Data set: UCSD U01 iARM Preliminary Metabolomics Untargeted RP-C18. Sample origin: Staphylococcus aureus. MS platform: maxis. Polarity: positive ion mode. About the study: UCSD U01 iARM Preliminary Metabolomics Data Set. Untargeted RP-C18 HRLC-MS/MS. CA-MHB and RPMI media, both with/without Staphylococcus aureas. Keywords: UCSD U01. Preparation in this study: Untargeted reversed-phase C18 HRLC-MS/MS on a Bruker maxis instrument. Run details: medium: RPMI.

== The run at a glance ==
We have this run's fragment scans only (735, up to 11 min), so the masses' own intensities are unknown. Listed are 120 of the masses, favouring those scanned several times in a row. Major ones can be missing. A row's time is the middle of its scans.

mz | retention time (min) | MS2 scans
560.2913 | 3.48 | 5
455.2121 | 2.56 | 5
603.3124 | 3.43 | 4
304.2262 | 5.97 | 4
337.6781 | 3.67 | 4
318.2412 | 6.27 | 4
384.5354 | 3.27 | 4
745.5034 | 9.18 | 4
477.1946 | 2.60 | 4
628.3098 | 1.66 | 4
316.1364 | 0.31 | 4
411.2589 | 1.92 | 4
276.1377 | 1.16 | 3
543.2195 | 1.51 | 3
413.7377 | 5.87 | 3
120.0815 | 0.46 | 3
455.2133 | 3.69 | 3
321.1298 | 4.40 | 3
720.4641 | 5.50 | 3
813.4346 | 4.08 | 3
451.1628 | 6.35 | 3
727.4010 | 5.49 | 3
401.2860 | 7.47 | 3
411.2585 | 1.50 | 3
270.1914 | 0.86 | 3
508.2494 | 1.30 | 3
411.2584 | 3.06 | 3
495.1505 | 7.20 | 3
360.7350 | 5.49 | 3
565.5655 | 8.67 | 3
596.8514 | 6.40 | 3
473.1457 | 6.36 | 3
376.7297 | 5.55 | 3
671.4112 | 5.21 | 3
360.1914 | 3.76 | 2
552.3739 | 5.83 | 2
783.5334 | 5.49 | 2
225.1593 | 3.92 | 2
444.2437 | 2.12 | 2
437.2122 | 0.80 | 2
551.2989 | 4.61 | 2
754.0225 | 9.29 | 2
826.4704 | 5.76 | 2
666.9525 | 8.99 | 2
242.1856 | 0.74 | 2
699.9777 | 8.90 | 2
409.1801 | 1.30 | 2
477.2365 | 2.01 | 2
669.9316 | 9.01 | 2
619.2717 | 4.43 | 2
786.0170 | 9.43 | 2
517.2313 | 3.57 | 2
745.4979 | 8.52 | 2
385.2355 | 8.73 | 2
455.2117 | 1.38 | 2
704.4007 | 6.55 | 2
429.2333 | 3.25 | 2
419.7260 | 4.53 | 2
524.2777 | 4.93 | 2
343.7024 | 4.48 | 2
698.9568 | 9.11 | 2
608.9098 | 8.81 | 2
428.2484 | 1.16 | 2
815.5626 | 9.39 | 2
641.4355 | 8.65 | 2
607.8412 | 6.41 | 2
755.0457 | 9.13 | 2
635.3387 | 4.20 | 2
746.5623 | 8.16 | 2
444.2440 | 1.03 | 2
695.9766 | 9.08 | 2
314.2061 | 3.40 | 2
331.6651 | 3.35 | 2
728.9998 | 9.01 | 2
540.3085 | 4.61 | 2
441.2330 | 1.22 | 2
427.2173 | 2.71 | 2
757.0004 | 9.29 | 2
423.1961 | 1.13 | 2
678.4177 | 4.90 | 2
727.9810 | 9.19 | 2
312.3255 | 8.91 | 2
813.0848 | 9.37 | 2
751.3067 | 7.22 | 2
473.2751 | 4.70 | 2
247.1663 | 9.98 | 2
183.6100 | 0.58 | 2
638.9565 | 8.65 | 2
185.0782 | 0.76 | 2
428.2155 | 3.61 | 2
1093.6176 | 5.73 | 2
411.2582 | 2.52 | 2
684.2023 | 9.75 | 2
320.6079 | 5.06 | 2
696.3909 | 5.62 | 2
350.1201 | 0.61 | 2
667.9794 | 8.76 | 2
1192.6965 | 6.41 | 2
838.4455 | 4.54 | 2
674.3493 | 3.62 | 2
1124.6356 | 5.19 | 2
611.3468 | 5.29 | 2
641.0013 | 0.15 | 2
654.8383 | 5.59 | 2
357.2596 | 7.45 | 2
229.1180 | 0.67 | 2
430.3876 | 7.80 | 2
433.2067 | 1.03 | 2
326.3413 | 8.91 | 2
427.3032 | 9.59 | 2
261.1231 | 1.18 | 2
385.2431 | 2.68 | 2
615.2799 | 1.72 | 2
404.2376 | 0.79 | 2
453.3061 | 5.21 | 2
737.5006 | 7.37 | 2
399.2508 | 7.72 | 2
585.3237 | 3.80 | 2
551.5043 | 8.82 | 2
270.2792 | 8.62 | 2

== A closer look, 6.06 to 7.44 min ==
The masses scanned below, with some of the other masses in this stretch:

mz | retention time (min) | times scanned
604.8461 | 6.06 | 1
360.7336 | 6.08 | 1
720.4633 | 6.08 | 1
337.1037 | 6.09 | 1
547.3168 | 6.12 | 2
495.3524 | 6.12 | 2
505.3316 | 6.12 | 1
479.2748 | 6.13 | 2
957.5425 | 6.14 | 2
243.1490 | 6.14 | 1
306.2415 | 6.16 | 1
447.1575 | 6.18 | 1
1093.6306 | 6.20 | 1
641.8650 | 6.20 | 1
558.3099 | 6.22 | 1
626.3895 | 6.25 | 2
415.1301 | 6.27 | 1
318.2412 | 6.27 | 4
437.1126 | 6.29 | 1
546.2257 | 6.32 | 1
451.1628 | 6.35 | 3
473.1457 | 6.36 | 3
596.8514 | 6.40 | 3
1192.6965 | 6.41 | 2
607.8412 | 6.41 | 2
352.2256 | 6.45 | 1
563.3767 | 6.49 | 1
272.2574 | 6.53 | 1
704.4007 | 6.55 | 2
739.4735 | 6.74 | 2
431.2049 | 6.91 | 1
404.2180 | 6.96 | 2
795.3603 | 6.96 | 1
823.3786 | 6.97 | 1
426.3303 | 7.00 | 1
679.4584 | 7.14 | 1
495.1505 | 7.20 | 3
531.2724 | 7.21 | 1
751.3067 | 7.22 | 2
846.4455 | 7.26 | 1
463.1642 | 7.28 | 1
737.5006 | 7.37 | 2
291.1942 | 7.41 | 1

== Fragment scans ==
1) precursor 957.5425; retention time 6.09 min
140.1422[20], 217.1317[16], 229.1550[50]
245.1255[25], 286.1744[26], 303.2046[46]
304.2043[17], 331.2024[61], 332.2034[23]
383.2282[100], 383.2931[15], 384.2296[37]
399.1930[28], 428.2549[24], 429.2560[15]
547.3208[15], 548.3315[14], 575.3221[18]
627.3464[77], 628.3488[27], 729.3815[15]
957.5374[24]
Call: Ion C51H73N8O10+, likely [M+H]+ of C51H72N8O10; structure open. Estimated probability 0.77.
Peak formulas, by exact mass: 140.1422: C9H18N+; 957.5374: C51H73N8O10+ precursor

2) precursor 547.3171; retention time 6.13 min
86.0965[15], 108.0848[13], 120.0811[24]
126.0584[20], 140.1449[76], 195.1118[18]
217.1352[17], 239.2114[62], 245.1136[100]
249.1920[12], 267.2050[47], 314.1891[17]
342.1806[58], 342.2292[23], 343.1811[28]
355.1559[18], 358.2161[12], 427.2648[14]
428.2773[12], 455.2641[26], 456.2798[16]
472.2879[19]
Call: Losses from the precursor: C2H5NO2 to 472.2879. Fragments with one fitting formula: 140.1449 C9H18N+, 86.0965 C5H12N+.

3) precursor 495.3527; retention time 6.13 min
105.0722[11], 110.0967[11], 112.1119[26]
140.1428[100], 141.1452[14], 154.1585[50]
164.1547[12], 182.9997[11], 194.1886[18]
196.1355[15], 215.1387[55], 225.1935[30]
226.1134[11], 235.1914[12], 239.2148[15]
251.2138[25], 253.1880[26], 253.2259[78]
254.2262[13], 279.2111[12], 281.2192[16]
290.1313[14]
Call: Fragments with one fitting formula: 154.1585 C10H20N+, 140.1428 C9H18N+, 112.1119 C7H14N+.

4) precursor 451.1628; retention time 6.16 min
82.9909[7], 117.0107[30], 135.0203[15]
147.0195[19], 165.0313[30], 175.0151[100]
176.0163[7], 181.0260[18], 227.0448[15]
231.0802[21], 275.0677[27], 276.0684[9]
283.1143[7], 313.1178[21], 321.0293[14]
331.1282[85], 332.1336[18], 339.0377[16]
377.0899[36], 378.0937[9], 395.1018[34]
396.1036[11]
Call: Tentative composition C19H33O8P2+. Estimated probability 0.61.
Peak formulas, by exact mass: 82.9909: H4O3P+; 135.0203: C4H8O3P+; 147.0195: C5H8O3P+; 165.0313: C5H10O4P+; 175.0151: C6H8O4P+; 181.0260: C5H10O5P+; 313.1178: C15H22O5P+; 321.0293: C11H15O7P2+; 339.0377: C11H17O8P2+; 377.0899: C15H23O7P2+ (loss of C4H10O); 395.1018: C15H25O8P2+ (loss of C4H8)

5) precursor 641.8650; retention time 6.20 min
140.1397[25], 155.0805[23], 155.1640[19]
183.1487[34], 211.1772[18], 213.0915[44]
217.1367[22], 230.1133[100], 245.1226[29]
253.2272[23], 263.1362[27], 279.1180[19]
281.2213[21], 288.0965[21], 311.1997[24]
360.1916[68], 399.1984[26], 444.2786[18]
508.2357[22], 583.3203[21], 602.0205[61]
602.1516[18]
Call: Not annotated.

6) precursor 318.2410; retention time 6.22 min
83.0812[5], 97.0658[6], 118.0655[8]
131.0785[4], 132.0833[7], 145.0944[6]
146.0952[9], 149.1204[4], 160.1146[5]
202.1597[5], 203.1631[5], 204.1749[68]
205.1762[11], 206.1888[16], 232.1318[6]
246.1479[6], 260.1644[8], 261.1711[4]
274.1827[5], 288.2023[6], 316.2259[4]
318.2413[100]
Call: Tentative composition C20H32NO2+. This scan alone may not settle the call. Estimated probability 0.80.
Peak formulas, by exact mass: 97.0658: C6H9O+; 118.0655: C8H8N+; 146.0952: C10H12N+; 202.1597: C14H20N+; 204.1749: C14H22N+; 206.1888: C14H24N+; 232.1318: C14H18NO2+ (loss of C6H14); 246.1479: C15H20NO2+ (loss of C5H12); 260.1644: C16H22NO2+ (loss of C4H10); 274.1827: C17H24NO2+ (loss of C3H8); 318.2413: C20H32NO2+ precursor

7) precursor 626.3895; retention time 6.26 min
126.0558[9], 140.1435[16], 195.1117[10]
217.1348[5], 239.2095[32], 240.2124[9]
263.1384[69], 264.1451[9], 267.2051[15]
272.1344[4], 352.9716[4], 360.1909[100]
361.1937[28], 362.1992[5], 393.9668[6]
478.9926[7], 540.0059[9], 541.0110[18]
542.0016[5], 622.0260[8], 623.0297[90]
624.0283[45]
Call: Tentative composition C34H52N5O6+. Estimated probability 0.58.
Peak formulas, by exact mass: 126.0558: C6H8NO2+; 140.1435: C9H18N+; 217.1348: C13H17N2O+; 272.1344: C10H18N5O4+

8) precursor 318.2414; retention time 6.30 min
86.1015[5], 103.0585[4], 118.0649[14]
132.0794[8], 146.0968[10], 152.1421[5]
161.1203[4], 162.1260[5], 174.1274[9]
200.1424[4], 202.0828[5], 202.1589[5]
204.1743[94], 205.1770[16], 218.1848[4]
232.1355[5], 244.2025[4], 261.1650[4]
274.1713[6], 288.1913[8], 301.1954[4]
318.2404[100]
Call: Tentative composition C20H32NO2+. Estimated probability 0.87.
Peak formulas, by exact mass: 118.0649: C8H8N+; 146.0968: C10H12N+; 152.1421: C10H18N+; 174.1274: C12H16N+; 200.1424: C14H18N+; 202.1589: C14H20N+; 204.1743: C14H22N+; 232.1355: C14H18NO2+ (loss of C6H14); 318.2404: C20H32NO2+ precursor

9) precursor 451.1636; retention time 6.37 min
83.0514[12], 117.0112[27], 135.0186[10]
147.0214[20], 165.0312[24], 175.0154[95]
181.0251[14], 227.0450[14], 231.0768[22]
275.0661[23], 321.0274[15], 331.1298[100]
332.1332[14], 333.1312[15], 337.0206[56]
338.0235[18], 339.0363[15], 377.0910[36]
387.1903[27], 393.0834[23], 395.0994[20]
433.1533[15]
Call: Losses from the precursor: H2O to 433.1533, C4H8 to 395.0994. Candidate ion formulas, none certain: C21H28N2O7P+, score 0.26.

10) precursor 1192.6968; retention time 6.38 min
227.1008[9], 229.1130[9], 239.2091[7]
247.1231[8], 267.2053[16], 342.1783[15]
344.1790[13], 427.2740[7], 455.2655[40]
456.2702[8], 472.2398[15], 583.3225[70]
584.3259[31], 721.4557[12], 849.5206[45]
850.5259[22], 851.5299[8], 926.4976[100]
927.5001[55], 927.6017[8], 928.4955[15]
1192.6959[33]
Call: Tentative composition C60H94N11O14+. Estimated probability 0.59.

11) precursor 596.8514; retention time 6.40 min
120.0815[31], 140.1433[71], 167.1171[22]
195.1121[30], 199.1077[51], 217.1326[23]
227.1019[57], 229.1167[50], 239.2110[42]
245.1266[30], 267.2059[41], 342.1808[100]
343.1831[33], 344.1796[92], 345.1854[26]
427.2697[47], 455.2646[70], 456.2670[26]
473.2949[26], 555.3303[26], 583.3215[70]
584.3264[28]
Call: Fragments with one fitting formula: 140.1433 C9H18N+.

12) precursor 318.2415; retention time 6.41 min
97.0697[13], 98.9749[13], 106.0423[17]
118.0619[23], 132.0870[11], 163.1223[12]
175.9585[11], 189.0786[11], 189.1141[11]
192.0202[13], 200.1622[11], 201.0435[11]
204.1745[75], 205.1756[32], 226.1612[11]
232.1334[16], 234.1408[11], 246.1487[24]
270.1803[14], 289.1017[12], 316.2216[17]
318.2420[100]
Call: Tentative composition C20H32NO2+.

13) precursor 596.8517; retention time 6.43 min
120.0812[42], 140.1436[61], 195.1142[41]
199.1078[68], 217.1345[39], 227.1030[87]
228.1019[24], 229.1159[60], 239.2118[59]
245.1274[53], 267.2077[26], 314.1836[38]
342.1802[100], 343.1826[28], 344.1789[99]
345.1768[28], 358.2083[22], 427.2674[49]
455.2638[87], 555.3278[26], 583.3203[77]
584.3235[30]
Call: Fragments with one fitting formula: 140.1436 C9H18N+.

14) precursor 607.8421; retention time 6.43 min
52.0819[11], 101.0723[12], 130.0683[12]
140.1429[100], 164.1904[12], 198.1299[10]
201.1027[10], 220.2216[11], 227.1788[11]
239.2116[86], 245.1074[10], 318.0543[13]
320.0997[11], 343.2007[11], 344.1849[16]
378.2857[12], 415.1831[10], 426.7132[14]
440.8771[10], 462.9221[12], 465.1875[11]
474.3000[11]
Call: Fragments with one fitting formula: 140.1429 C9H18N+, 101.0723 C4H9N2O+.

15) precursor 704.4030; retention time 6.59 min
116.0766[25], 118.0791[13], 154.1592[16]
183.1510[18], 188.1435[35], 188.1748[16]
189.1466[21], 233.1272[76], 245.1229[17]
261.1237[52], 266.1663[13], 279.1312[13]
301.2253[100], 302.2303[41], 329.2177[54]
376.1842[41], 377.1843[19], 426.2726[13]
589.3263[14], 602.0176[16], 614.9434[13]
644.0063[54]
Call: Ion C39H54N5O7+, likely [M+H]+ of C39H53N5O7; structure open. Estimated probability 0.76. Likely class: Carboxylic acids and derivatives. This scan alone may not settle the call.
Peak formulas, by exact mass: 154.1592: C10H20N+; 183.1510: C10H19N2O+; 188.1435: C13H18N+; 188.1748: C9H22N3O+; 245.1229: C9H17N4O4+; 261.1237: C14H17N2O3+; 266.1663: C17H20N3+; 279.1312: C9H19N4O6+; 329.2177: C15H29N4O4+

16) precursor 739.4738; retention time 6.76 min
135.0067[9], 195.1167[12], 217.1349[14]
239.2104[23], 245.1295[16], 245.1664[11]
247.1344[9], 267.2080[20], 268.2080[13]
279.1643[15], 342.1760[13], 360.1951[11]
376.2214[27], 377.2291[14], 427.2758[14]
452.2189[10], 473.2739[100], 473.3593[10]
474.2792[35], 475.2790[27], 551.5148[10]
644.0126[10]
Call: Ion C40H63N6O7+, likely [M+H]+ of C40H62N6O7; structure open. Estimated probability 0.80.
Peak formulas, by exact mass: 195.1167: C15H15+; 217.1349: C13H17N2O+; 239.2104: C14H27N2O+; 245.1295: C14H17N2O2+; 245.1664: C15H21N2O+; 247.1344: C15H19O3+; 267.2080: C15H27N2O2+; 268.2080: C19H26N+

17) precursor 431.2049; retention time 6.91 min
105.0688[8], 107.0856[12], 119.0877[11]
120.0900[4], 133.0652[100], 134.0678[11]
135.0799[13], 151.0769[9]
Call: The ion is C24H31O7+. Estimated probability 0.99.
Peak formulas, by exact mass: 105.0688: C8H9+; 107.0856: C8H11+; 119.0877: C9H11+; 133.0652: C9H9O+; 135.0799: C9H11O+; 151.0769: C9H11O2+

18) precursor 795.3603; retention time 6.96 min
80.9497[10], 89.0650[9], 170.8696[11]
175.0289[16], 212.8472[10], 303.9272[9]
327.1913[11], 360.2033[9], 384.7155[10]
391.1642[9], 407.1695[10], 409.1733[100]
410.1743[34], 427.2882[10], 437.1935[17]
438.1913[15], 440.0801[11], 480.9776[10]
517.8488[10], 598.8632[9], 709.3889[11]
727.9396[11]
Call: Unassigned.

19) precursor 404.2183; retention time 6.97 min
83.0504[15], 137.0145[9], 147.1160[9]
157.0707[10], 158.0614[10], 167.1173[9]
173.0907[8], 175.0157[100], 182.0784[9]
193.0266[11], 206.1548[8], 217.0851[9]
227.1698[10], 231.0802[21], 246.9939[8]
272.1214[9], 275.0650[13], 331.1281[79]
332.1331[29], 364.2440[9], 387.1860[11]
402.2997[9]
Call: Tentative composition C21H30N3O5+. This scan alone may not settle the call. Estimated probability 0.70.
Peak formulas, by exact mass: 83.0504: C5H7O+; 147.1160: C11H15+; 158.0614: C10H8NO+; 167.1173: C9H15N2O+; 173.0907: C7H13N2O3+; 182.0784: C4H12N3O5+; 193.0266: C8H5N2O4+; 206.1548: C13H20NO+; 272.1214: C18H14N3+; 275.0650: C13H11N2O5+; 331.1281: C17H19N2O5+ (loss of C4H11N)

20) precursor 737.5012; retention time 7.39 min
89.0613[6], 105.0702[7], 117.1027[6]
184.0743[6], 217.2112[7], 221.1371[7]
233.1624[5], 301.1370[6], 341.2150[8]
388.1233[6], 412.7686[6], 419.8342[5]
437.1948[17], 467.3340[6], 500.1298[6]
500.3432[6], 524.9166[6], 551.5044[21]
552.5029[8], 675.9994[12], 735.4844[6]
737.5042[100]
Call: Fragments with one fitting formula: 117.1027 C5H13N2O+, 89.0613 C4H9O2+. Possible markers: 89.0613 (polyethylene glycol unit).

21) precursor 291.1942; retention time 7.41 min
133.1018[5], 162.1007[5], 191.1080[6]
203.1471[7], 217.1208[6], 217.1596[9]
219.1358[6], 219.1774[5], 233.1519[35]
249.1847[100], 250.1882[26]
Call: The ion is C18H27O3+. Estimated probability 1.00.
Peak formulas, by exact mass: 133.1018: C10H13+; 191.1080: C12H15O2+; 217.1208: C14H17O2+ (loss of C4H10O); 217.1596: C15H21O+ (loss of C3H6O2); 219.1774: C15H23O+ (loss of C3H4O2); 233.1519: C15H21O2+ (loss of C3H6O); 249.1847: C16H25O2+ (loss of C2H2O)
Ranked candidates: COC(=O)CC(O)c1cc(C(C)(C)C)c(O)c(C(C)(C)C)c1 as [M+H-H2O]+, p=8%; 1-(3,5-ditert-butyl-4-hydroxyphenyl)butane-1,3-dione, CC(=O)CC(=O)c1cc(C(C)(C)C)c(O)c(C(C)(C)C)c1 as [M+H]+, p=5%; something else, p=87%

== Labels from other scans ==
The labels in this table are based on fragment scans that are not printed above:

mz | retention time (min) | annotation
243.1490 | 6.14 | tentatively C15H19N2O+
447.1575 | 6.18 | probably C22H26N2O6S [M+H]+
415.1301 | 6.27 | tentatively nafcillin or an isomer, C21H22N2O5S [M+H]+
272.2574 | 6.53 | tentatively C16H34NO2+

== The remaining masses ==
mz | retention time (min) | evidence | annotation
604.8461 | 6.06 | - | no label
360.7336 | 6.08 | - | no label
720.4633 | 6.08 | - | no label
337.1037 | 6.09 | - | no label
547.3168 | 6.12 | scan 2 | no label
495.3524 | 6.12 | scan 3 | no label
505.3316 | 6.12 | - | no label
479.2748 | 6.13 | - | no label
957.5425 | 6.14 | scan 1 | probably C51H72N8O10 [M+H]+
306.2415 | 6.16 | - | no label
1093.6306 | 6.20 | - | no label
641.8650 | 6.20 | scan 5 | no label
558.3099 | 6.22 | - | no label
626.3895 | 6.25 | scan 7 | tentatively C34H52N5O6+
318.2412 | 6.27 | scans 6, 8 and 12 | tentatively C20H32NO2+
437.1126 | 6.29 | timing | probably [M+Na]+ of the molecule that gives 415.1301 (tentatively nafcillin or an isomer)
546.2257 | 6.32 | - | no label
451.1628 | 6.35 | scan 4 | tentatively C19H33O8P2+
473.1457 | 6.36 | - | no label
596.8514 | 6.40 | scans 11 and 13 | no label
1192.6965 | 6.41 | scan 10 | tentatively C60H94N11O14+
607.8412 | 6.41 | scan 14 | no label
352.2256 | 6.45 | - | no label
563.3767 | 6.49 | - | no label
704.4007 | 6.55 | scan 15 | probably C39H53N5O7 [M+H]+
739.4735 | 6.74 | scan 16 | probably C40H62N6O7 [M+H]+
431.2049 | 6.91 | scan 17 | C24H31O7+
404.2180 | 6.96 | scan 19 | tentatively C21H30N3O5+
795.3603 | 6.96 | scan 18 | no label
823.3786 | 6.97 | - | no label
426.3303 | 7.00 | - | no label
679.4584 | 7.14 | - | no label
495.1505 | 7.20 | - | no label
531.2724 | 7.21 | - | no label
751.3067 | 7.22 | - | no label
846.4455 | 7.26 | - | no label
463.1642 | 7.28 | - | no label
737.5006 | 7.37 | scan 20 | no label
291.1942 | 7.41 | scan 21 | C18H27O3+

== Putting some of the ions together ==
- At 6.27 min, 2 masses probably come from one molecule, tentatively nafcillin or an isomer (C21H22N2O5S): 415.1301 [M+H]+ and 437.1126 [M+Na]+.